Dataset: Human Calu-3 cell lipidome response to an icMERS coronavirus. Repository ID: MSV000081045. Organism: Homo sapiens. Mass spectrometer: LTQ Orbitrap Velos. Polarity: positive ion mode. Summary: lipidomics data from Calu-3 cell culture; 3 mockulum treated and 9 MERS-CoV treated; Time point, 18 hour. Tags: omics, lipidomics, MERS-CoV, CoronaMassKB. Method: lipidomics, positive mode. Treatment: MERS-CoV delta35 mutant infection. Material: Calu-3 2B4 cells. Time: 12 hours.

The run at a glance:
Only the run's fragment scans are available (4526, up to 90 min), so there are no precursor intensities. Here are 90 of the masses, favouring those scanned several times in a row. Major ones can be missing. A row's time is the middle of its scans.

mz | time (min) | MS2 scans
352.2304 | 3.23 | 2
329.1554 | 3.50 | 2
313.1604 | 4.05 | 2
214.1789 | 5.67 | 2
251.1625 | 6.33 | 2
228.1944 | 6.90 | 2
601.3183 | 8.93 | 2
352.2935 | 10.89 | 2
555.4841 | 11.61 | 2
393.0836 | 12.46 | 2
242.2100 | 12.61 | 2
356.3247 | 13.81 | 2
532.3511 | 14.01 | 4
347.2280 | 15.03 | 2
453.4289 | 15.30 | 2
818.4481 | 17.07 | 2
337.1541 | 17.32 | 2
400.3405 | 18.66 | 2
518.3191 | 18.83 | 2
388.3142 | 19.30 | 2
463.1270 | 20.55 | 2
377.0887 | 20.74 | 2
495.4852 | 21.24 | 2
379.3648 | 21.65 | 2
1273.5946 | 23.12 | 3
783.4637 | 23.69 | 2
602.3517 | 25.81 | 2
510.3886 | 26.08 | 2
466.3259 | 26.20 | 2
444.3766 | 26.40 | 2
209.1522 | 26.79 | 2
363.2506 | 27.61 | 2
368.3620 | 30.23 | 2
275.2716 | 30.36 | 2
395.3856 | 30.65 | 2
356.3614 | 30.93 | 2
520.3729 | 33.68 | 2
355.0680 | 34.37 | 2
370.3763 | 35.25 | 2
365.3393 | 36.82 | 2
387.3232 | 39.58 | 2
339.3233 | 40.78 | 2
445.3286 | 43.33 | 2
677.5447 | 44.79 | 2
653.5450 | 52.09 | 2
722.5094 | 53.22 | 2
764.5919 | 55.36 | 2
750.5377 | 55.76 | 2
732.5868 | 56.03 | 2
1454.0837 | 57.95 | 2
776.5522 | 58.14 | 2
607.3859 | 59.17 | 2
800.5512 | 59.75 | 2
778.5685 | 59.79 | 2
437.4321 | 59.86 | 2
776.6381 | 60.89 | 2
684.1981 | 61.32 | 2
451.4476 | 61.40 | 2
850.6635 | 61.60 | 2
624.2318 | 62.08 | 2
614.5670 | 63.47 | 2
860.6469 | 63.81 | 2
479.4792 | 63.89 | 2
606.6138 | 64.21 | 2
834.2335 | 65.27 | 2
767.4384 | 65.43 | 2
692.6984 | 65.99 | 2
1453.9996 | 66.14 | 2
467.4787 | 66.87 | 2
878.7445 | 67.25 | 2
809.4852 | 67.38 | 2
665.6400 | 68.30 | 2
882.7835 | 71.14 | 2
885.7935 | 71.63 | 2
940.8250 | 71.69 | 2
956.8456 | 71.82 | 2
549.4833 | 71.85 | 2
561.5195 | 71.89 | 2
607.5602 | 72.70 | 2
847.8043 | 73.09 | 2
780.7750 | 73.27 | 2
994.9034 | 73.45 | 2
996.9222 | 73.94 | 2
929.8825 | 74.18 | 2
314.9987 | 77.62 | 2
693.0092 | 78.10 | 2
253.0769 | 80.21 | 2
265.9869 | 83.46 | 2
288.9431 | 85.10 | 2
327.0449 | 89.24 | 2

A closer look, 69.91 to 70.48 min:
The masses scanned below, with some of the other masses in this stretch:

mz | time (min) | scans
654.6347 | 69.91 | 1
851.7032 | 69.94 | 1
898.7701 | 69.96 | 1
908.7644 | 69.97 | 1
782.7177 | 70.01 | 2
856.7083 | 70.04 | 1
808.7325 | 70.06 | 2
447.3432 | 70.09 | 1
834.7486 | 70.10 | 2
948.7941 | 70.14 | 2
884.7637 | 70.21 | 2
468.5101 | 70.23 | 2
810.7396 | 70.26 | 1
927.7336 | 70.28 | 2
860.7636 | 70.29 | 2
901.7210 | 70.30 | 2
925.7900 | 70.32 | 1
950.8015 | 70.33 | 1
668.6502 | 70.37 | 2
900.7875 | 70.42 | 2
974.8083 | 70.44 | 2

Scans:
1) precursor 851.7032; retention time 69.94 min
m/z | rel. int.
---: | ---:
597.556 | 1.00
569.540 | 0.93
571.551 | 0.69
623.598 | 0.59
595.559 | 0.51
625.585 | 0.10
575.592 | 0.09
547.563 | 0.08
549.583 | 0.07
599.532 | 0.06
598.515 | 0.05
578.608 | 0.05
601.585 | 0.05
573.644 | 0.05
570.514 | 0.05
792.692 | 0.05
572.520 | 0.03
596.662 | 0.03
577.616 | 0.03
Tentative composition C53H96NaO6+. This scan alone may not settle the call.

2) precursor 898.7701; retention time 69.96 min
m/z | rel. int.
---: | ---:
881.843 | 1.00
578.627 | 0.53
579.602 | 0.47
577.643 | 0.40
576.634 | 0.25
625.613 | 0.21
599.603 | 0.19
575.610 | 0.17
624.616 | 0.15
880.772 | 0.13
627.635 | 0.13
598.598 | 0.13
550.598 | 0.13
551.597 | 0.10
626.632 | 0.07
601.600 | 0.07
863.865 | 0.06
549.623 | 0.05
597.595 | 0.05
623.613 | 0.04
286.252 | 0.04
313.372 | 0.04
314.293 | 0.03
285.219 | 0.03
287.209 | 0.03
Tentative composition C57H102NO6+. The selected precursor is its M+2 isotope peak.

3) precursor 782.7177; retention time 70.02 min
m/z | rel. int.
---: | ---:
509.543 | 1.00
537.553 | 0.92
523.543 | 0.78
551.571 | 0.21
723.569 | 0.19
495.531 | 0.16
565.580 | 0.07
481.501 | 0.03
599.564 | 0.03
Tentative composition C48H96NO6+.

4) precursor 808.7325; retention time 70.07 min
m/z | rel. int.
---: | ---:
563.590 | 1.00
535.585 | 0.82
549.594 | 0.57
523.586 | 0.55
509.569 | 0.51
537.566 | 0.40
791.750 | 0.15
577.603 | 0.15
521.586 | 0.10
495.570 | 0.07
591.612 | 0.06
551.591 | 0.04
Tentative composition C50H98NO6+. This scan alone may not settle the call.

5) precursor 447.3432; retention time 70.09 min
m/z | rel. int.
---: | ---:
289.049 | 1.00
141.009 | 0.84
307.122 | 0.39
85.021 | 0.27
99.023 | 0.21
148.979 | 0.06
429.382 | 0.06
Tentative composition C28H47O4+. This scan alone may not settle the call. Much of the strong signal is not assigned to this ion.

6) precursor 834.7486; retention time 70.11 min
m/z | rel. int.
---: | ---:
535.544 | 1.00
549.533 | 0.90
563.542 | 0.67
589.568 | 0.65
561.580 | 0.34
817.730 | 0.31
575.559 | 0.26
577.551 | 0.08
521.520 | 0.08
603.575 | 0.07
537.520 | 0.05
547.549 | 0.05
Composition C52H100NO6+; not identified further. This scan alone may not settle the call.

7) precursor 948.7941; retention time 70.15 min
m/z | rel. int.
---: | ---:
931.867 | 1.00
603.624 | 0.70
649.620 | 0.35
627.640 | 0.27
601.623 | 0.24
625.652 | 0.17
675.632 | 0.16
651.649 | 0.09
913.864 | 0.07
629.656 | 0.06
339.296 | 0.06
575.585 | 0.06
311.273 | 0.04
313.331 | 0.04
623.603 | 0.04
Tentative composition C61H106NO6+.

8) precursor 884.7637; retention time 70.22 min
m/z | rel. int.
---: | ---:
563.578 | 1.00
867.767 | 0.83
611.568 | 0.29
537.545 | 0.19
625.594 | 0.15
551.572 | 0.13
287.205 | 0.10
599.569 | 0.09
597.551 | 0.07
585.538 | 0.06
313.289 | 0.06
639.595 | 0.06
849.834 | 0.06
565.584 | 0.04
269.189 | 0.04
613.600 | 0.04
Composition C56H102NO6+; not identified further.

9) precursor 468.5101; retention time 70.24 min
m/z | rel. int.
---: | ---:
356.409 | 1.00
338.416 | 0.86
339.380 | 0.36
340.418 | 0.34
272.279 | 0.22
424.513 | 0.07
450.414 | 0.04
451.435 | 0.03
Tentative composition C31H66NO+. This scan alone may not settle the call. Much of the strong signal is not assigned to this ion.

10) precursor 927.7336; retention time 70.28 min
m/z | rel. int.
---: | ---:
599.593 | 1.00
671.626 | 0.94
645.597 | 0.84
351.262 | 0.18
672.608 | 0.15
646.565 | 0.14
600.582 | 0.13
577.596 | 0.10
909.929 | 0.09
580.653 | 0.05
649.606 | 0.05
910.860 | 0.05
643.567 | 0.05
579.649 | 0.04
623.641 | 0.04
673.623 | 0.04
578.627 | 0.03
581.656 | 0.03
Composition C59H100NaO6+; not identified further. This scan alone may not settle the call.

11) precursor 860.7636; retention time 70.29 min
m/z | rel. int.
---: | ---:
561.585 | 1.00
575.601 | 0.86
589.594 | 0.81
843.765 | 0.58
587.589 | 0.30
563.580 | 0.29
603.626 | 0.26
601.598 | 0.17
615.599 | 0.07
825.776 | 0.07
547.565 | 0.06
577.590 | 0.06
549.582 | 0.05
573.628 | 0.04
Tentative composition C54H102NO6+.

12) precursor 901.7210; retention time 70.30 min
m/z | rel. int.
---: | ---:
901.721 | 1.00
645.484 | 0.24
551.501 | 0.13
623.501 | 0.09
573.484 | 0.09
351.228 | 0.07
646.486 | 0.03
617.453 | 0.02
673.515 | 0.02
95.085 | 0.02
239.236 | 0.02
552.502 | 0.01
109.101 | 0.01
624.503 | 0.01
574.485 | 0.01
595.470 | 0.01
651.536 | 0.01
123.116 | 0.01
Tentative composition C57H98NaO6+.
Peaks:
- 95.085 C7H11+
- 109.101 C8H13+
- 239.236 C16H31O+
- 351.228 C22H32NaO2+
- 617.453 C39H62NaO4+
- 645.484 C41H66NaO4+
- 673.515 C43H70NaO4+
- 901.721 precursor

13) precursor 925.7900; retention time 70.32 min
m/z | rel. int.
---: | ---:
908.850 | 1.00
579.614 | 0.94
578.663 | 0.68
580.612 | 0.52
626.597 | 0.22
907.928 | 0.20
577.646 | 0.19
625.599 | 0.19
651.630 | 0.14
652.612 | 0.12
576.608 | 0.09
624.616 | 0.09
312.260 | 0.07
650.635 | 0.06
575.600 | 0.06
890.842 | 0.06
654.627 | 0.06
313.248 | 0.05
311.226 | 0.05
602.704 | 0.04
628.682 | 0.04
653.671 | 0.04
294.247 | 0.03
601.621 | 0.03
Tentative composition C58H105N2O6+. Another ion of the same compound would help confirm this.

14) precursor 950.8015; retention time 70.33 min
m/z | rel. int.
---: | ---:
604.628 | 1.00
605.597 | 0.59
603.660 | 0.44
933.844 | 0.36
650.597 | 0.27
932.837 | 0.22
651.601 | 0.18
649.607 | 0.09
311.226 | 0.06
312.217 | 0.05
Tentative composition C61H106NO6+. The selected precursor is its M+2 isotope peak.

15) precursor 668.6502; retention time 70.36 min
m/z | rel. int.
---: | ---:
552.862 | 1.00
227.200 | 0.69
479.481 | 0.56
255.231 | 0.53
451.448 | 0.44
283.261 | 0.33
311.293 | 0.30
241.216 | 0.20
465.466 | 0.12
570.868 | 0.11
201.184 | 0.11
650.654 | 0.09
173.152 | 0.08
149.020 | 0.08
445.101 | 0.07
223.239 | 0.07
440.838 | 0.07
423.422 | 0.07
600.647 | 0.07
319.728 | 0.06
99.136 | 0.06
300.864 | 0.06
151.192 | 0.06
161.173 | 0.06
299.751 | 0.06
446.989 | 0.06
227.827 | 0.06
Tentative composition C42H86NO4+.
Peaks:
- 173.152 C10H21O2+
- 201.184 C12H25O2+
- 227.200 C14H27O2+
- 241.216 C15H29O2+
- 255.231 C16H31O2+
- 283.261 C18H35O2+
- 311.293 C20H39O2+
- 451.448 C30H59O2+
- 465.466 C31H61O2+
- 479.481 C32H63O2+

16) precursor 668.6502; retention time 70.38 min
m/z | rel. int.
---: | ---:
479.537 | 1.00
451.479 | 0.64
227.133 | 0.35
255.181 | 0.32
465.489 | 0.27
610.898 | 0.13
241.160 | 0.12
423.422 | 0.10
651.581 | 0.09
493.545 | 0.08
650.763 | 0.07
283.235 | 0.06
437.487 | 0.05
Tentative composition C42H86NO4+. This scan alone may not settle the call.

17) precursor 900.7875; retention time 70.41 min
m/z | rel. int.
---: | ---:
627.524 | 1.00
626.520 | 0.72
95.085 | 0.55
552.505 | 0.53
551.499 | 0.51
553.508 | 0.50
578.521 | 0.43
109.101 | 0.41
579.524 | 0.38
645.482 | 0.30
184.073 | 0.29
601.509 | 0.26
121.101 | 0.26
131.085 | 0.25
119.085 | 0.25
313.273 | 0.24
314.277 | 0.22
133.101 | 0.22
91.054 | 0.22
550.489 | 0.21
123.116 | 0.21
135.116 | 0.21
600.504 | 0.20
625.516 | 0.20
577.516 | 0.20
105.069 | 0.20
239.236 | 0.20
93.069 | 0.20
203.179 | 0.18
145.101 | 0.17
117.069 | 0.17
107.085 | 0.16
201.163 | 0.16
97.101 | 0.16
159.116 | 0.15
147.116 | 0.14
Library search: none. No confident formula. Fragments with one fitting formula: 159.116 C12H15+, 147.116 C11H15+, 145.101 C11H13+, 135.116 C10H15+, 133.101 C10H13+, 131.085 C10H11+, 123.116 C9H15+, 121.101 C9H13+, 119.085 C9H11+, 117.069 C9H9+, 109.101 C8H13+, 107.085 C8H11+, 105.069 C8H9+, 97.101 C7H13+, 95.085 C7H11+, 93.069 C7H9+, 91.054 C7H7+.

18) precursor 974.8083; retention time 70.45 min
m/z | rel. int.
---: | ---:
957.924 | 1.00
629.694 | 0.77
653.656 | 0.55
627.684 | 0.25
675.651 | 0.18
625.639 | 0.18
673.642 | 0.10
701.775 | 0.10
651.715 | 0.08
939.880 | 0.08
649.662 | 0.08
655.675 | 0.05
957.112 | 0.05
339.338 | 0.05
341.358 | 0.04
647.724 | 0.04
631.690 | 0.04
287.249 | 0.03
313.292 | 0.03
Tentative composition C63H108NO6+.
Peaks:
- 629.694 C45H89+
- 649.662 C47H85+
- 653.656 C46H85O+
- 655.675 C46H87O+

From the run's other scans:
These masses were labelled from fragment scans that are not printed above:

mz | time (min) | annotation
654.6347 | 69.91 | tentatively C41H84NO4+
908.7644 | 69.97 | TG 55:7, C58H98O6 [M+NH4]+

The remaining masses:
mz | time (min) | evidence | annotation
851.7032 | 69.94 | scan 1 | tentatively C53H96NaO6+
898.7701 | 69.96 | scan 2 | perhaps an isotope peak of C57H102NO6+
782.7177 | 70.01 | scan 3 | tentatively C48H96NO6+
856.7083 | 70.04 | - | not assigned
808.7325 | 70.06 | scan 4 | tentatively C50H98NO6+
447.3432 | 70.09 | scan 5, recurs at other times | tentatively C28H47O4+ (the spectrum may be mixed) (perhaps background, or a peak's tail)
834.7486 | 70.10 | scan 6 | probably C52H100NO6+
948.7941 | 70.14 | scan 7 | tentatively C61H106NO6+
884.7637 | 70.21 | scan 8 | probably C56H102NO6+
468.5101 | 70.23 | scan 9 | tentatively C31H66NO+ (the spectrum may be mixed)
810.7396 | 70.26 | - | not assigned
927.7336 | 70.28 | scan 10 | probably C59H100NaO6+
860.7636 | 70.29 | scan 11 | tentatively C54H102NO6+
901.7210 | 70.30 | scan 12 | tentatively C57H98NaO6+
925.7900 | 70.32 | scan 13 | tentatively C58H105N2O6+
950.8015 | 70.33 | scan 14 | perhaps an isotope peak of C61H106NO6+
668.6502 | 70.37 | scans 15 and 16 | tentatively C42H86NO4+
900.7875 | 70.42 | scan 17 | not assigned
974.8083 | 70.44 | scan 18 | tentatively C63H108NO6+